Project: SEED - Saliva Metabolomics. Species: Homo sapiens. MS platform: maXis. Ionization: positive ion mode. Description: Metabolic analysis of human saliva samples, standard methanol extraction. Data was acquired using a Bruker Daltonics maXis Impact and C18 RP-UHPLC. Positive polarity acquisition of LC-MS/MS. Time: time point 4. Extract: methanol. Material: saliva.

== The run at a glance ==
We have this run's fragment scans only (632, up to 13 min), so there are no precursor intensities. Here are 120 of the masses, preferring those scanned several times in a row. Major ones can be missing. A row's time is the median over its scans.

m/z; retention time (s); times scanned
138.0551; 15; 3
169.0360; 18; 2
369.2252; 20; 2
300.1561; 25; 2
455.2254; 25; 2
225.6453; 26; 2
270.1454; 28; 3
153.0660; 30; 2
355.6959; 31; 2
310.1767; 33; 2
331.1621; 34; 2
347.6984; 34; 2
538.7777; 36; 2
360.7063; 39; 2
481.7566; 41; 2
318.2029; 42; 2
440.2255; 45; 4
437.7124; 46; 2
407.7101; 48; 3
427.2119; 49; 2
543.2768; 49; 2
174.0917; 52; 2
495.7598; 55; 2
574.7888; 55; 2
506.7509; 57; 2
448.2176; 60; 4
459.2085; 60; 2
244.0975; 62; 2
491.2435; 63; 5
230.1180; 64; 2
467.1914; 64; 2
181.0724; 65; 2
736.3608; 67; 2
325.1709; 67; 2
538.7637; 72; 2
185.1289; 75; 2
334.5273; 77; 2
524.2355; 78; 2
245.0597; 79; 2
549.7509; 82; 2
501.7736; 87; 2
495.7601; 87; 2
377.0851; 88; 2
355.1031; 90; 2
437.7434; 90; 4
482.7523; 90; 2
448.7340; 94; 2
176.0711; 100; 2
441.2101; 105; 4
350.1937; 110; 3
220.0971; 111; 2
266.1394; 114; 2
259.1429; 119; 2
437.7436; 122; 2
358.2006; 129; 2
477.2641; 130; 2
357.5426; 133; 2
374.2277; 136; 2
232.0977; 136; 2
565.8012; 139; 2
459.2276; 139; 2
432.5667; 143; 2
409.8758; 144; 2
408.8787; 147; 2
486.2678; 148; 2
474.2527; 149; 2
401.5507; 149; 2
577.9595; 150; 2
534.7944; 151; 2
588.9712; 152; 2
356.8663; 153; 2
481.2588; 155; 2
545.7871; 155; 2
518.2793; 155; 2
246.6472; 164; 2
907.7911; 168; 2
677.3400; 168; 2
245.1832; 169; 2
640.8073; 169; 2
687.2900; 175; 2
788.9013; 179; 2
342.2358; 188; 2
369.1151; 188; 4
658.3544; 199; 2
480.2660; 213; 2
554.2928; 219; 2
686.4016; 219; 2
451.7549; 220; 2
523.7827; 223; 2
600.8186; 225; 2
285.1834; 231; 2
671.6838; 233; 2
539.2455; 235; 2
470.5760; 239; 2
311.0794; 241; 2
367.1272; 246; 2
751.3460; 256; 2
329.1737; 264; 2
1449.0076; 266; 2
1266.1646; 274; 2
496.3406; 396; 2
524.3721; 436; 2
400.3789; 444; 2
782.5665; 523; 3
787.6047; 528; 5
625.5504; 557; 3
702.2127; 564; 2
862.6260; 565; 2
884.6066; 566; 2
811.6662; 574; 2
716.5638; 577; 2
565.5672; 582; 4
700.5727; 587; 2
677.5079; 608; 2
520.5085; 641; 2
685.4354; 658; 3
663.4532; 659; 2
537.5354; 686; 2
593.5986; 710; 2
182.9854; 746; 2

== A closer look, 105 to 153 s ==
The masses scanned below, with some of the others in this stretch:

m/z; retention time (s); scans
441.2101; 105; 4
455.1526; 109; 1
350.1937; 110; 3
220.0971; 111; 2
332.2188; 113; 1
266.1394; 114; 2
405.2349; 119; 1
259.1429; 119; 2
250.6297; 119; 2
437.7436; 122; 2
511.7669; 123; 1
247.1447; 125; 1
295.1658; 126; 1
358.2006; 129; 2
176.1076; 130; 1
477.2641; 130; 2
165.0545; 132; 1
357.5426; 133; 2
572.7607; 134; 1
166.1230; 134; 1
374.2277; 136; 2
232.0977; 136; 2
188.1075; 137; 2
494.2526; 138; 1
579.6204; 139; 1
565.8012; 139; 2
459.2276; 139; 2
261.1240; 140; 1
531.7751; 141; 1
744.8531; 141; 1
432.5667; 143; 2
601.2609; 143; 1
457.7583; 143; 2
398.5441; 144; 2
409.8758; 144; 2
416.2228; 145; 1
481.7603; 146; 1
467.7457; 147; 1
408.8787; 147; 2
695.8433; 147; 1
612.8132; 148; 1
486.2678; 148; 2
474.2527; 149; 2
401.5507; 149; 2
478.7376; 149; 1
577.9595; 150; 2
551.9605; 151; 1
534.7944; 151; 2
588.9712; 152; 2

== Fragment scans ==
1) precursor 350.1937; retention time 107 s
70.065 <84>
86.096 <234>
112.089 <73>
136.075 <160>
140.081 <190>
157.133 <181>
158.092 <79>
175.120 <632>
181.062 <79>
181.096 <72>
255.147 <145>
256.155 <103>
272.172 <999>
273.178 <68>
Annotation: Fragments with one fitting formula: 158.092 C6H12N3O2+, 140.081 C6H10N3O+, 86.096 C5H12N+, 70.065 C4H8N+. Possible markers: 86.096 (leucine or isoleucine immonium). No confident formula. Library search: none.

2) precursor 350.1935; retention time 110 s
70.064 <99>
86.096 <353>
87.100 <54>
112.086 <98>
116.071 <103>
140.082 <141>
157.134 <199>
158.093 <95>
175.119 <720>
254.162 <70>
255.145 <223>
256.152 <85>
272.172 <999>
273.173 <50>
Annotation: Fragments with one fitting formula: 157.134 C8H17N2O+, 116.071 C5H10NO2+, 112.086 C5H10N3+, 86.096 C5H12N+, 70.064 C4H8N+. Possible markers: 86.096 (leucine or isoleucine immonium). No confident formula. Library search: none.

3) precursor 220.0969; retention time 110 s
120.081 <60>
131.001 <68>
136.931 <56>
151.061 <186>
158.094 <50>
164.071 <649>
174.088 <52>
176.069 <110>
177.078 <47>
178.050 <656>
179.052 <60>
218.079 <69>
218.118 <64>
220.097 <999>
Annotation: Best ion formula, uncertain: C12H14NO3+. This spectrum alone may not be enough to confirm it.
Peak assignments:
220.097 = C12H14NO3+ (precursor)
178.050 = C9H8NO3+ loss of C3H6
164.071 = C9H10NO2+ loss of C3H4O
120.081 = C8H10N+

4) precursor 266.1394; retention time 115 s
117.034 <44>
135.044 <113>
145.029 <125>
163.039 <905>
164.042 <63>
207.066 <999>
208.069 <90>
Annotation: [M]+ of Caffeoylcholine (C14H20NO4); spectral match. C[N+](C)(C)CCOC(=O)C=Cc1ccc(O)c(O)c1.
Peak assignments:
207.066 = C11H11O4+ (*CCOC(=O)C=Cc1ccc(O)c(O)c1)
163.039 = C9H7O3+ caffeoyl acylium
145.029 = C9H5O2+
135.044 = C8H7O2+ (*C=Cc1ccc(O)c(O)c1)
117.034 = C8H5O+

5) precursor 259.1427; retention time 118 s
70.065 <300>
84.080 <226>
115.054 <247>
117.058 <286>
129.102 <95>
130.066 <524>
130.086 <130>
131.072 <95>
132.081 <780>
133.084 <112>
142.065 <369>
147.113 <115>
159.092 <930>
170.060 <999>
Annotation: Fragments with one fitting formula: 159.092 C10H11N2+, 142.065 C10H8N+, 132.081 C9H10N+, 130.066 C9H8N+, 129.102 C6H13N2O+, 115.054 C9H7+, 84.080 C5H10N+, 70.065 C4H8N+. Possible markers: 159.092 (tryptophan immonium), 130.066 (indole methylene), 84.080 (lysine or pipecolate immonium). No confident formula. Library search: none.

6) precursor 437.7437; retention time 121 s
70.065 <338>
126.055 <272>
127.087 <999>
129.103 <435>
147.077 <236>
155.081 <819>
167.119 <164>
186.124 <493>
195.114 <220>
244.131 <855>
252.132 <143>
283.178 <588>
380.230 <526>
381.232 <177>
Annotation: Fragments with one fitting formula: 167.119 C9H15N2O+, 126.055 C6H8NO2+, 70.065 C4H8N+. Possible markers: 70.065 (proline immonium). No confident formula. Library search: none.

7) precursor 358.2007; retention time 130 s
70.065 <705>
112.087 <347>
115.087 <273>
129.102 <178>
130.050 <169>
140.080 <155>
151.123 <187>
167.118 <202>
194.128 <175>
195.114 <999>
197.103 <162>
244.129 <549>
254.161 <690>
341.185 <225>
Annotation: Fragments with one fitting formula: 151.123 C9H15N2+, 130.050 C5H8NO3+, 115.087 C5H11N2O+, 70.065 C4H8N+. Possible markers: 70.065 (proline immonium). No confident formula. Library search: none.

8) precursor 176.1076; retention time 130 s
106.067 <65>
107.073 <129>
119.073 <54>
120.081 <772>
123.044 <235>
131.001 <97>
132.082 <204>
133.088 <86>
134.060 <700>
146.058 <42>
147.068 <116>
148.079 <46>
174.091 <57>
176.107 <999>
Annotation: The ion is C11H14NO+.
Peak assignments:
176.107 = C11H14NO+ (precursor)
147.068 = C9H9NO+•
134.060 = C8H8NO+ loss of C3H6
120.081 = C8H10N+ loss of C3H4O
107.073 = C7H9N+•

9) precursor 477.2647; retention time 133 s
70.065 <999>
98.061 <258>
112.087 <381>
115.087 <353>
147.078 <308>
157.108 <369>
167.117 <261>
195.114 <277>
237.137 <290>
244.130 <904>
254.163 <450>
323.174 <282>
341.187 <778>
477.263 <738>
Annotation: Fragments with one fitting formula: 157.108 C6H13N4O+, 115.087 C5H11N2O+, 112.087 C5H10N3+, 98.061 C5H8NO+, 70.065 C4H8N+. Possible markers: 70.065 (proline immonium). No confident formula. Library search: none.

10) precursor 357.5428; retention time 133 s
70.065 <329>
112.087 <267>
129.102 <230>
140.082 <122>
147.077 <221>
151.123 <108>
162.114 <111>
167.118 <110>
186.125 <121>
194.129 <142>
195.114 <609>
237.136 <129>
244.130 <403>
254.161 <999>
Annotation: Fragments with one fitting formula: 151.123 C9H15N2+, 112.087 C5H10N3+, 70.065 C4H8N+. Possible markers: 70.065 (proline immonium). No confident formula. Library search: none.

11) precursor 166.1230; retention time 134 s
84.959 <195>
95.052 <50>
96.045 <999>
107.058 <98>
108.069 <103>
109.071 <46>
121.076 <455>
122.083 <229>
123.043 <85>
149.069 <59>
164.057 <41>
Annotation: The ion is C10H16NO+.
Peak assignments:
96.045 = C5H6NO+ loss of C5H10

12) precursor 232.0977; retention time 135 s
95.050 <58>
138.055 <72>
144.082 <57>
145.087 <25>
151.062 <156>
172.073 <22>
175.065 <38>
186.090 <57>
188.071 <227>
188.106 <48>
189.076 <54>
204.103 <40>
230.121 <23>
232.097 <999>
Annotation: The ion is C13H14NO3+.
Peak assignments:
232.097 = C13H14NO3+ (precursor)
204.103 = C12H14NO2+ loss of CO
188.106 = C12H14NO+ loss of CO2
188.071 = C11H10NO2+ loss of C2H4O
151.062 = C8H9NO2+•
144.082 = C10H10N+ loss of C3H4O3
138.055 = C7H8NO2+ loss of C6H6O

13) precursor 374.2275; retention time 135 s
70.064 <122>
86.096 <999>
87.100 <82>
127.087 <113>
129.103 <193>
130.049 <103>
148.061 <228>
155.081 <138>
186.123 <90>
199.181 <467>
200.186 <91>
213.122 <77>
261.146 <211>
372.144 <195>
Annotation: Fragments with one fitting formula: 130.049 C5H8NO3+, 129.103 C6H13N2O+, 127.087 C6H11N2O+, 86.096 C5H12N+, 70.064 C4H8N+. Possible markers: 86.096 (leucine or isoleucine immonium). No confident formula. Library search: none.

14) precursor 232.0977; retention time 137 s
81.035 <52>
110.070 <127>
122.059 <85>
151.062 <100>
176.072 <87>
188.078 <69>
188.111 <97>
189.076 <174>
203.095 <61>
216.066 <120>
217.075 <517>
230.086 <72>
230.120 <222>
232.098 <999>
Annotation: The ion is C13H14NO3+. This scan alone may not settle the call.
Peak assignments:
232.098 = C13H14NO3+ (precursor)
217.075 = C12H11NO3+•
216.066 = C12H10NO3+ loss of CH4
203.095 = C12H13NO2+•
176.072 = C10H10NO2+ loss of C3H4O
151.062 = C8H9NO2+•
122.059 = C7H8NO+

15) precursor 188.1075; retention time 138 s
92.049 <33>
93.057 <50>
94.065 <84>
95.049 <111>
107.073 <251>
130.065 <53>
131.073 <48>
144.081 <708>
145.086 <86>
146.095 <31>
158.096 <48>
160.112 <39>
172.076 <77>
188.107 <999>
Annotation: The ion is C12H14NO+. Likely class: Pyridines and derivatives.
Peak assignments:
188.107 = C12H14NO+ (precursor)
172.076 = C11H10NO+ loss of CH4
160.112 = C11H14N+ loss of CO
158.096 = C11H12N+ loss of CH2O
144.081 = C10H10N+ loss of C2H4O
130.065 = C9H8N+ loss of C3H6O
107.073 = C7H9N+•
95.049 = C6H7O+ loss of C6H7N
94.065 = C6H8N+ loss of C6H6O
92.049 = C6H6N+ loss of C6H8O

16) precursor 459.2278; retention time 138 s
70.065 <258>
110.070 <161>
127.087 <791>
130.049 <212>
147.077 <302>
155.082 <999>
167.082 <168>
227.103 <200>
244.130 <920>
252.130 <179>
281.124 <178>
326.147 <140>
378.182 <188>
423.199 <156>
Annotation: Fragments with one fitting formula: 147.077 C5H11N2O3+, 130.049 C5H8NO3+, 127.087 C6H11N2O+, 70.065 C4H8N+. Possible markers: 70.065 (proline immonium). No confident formula. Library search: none.

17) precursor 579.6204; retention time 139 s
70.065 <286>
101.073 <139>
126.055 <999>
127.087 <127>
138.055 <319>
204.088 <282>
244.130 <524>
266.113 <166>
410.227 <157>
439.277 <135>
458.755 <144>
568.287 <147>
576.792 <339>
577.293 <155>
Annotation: Fragments with one fitting formula: 138.055 C7H8NO2+, 126.055 C6H8NO2+, 70.065 C4H8N+. Possible markers: 70.065 (proline immonium). No confident formula. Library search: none.

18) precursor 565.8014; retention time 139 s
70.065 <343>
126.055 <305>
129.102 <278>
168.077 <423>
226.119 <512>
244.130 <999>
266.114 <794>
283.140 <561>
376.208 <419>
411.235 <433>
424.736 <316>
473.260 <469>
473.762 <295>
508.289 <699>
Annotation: Fragments with one fitting formula: 70.065 C4H8N+. Possible markers: 70.065 (proline immonium). No confident formula. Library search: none.

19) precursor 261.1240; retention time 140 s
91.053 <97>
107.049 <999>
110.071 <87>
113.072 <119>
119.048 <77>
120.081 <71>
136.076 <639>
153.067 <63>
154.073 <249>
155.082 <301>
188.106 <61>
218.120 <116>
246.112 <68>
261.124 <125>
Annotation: Level 3: C14H16N2O3 | [M+H]+ | cyclo(tyrosyl-prolyl) or isomer | O=C1NC(Cc2ccc(O)cc2)C(=O)N2CCCC12. Compound class: Organic acids and derivatives / Carboxylic acids and derivatives.
Peak assignments:
261.124 = C14H17N2O3+ (precursor)
155.082 = C7H11N2O2+
153.067 = C7H9N2O2+
136.076 = C8H10NO+
113.072 = C5H9N2O+
107.049 = C7H7O+
91.053 = C7H7+

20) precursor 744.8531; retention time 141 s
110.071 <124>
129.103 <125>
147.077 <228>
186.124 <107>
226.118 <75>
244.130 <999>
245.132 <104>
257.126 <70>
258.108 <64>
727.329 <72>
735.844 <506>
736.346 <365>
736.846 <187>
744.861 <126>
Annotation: Fragments with one fitting formula: 129.103 C6H13N2O+, 110.071 C5H8N3+. No confident formula. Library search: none.

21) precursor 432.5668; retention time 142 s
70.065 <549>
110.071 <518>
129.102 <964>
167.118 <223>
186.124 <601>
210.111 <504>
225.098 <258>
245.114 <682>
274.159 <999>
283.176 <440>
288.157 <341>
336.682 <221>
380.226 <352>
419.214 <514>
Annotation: Fragments with one fitting formula: 110.071 C5H8N3+, 70.065 C4H8N+. Possible markers: 110.071 (histidine immonium), 70.065 (proline immonium). No confident formula. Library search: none.

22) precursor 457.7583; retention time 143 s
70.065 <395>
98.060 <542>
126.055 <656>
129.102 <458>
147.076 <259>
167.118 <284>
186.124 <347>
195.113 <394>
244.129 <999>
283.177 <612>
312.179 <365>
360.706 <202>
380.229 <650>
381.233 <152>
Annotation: Fragments with one fitting formula: 147.076 C5H11N2O3+, 70.065 C4H8N+. Possible markers: 70.065 (proline immonium). No confident formula. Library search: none.

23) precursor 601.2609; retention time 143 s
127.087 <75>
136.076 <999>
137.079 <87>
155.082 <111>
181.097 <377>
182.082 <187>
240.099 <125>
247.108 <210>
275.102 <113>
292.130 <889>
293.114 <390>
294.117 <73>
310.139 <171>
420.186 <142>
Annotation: Ion C28H37N6O9+, likely [M+H]+ of C28H36N6O9; structure open. Likely class: Polypeptides.
Peak assignments:
420.186 = C19H26N5O6+
310.139 = C14H20N3O5+
292.130 = C14H18N3O4+
275.102 = C14H15N2O4+
247.108 = C13H15N2O3+
240.099 = C10H14N3O4+
182.082 = C9H12NO3+
181.097 = C9H13N2O2+
155.082 = C7H11N2O2+
136.076 = C8H10NO+
127.087 = C6H11N2O+
Ranked candidates for C28H36N6O9 [M+H]+:
NC(=O)CCC(NC(=O)C(N)Cc1ccc(O)cc1)C(=O)NC(CCC(N)=O)C(=O)NC(Cc1ccc(O)cc1)C(=O)O (in silico), p=22%
other, p=78%

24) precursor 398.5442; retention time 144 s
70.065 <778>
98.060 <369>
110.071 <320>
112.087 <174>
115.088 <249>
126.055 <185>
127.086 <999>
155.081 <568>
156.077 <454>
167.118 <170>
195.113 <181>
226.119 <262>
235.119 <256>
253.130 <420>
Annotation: Fragments with one fitting formula: 112.087 C5H10N3+, 70.065 C4H8N+. Possible markers: 70.065 (proline immonium). No confident formula. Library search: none.

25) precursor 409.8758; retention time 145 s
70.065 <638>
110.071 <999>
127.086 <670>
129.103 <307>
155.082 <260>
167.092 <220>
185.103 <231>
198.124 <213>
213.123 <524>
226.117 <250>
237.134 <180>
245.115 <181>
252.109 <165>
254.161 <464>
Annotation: Fragments with one fitting formula: 129.103 C6H13N2O+, 110.071 C5H8N3+, 70.065 C4H8N+. Possible markers: 110.071 (histidine immonium), 70.065 (proline immonium). No confident formula. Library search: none.

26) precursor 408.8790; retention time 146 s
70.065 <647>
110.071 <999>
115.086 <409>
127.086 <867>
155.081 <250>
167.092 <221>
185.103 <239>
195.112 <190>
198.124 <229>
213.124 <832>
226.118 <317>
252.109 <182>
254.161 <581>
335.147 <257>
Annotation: Fragments with one fitting formula: 115.086 C5H11N2O+, 110.071 C5H8N3+, 70.065 C4H8N+. Possible markers: 110.071 (histidine immonium), 70.065 (proline immonium). No confident formula. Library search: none.

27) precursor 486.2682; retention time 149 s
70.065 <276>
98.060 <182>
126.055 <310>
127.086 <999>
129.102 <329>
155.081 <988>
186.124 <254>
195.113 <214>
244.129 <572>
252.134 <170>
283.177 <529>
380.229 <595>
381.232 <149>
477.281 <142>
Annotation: Fragments with one fitting formula: 70.065 C4H8N+. Possible markers: 70.065 (proline immonium). No confident formula. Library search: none.

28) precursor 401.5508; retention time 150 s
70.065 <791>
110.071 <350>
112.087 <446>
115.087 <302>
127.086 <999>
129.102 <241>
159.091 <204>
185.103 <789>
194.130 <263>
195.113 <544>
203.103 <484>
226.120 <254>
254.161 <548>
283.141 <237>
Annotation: Fragments with one fitting formula: 159.091 C10H11N2+, 115.087 C5H11N2O+, 70.065 C4H8N+. Possible markers: 159.091 (tryptophan immonium), 70.065 (proline immonium). No confident formula. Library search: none.

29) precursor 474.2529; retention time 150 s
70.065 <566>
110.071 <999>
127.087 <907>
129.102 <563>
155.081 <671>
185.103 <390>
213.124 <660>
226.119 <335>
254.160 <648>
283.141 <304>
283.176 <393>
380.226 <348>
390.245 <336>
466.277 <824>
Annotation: Fragments with one fitting formula: 110.071 C5H8N3+, 70.065 C4H8N+. Possible markers: 110.071 (histidine immonium), 70.065 (proline immonium). No confident formula. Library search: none.

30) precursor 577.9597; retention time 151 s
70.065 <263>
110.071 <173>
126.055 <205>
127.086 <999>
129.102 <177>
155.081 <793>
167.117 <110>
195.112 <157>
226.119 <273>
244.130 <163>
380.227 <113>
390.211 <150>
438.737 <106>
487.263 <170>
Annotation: Fragments with one fitting formula: 110.071 C5H8N3+, 70.065 C4H8N+. Possible markers: 110.071 (histidine immonium), 70.065 (proline immonium). No confident formula. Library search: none.

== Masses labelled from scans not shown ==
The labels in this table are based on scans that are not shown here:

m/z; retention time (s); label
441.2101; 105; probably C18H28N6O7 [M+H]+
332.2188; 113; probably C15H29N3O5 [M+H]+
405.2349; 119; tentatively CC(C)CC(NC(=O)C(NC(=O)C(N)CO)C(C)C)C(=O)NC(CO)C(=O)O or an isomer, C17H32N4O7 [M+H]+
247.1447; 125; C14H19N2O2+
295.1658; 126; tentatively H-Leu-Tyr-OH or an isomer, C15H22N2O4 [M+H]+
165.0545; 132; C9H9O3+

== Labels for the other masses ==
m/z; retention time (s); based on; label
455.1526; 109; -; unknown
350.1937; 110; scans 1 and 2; unknown
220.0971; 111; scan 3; tentatively C12H14NO3+
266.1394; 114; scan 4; putatively Caffeoylcholine, C14H20NO4 [M]+
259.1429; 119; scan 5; unknown
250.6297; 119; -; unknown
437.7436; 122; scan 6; unknown
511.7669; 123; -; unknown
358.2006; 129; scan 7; unknown
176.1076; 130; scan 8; C11H14NO+
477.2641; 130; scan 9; unknown
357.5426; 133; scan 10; unknown
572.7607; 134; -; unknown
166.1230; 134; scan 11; C10H16NO+
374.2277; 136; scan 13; unknown
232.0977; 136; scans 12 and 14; C13H14NO3+
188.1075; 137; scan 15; C12H14NO+
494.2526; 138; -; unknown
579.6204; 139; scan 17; unknown
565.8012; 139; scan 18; unknown
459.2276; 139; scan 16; unknown
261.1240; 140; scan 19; tentatively cyclo(tyrosyl-prolyl) or an isomer, C14H16N2O3 [M+H]+
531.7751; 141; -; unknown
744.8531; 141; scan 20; unknown
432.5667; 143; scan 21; unknown
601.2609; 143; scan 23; probably C28H36N6O9 [M+H]+
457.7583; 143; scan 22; unknown
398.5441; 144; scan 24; unknown
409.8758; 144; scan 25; unknown
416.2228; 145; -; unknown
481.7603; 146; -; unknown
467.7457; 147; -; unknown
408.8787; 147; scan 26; unknown
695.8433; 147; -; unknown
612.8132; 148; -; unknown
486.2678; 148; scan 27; unknown
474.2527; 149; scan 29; unknown
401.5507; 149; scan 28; unknown
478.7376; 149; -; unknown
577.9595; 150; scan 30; unknown
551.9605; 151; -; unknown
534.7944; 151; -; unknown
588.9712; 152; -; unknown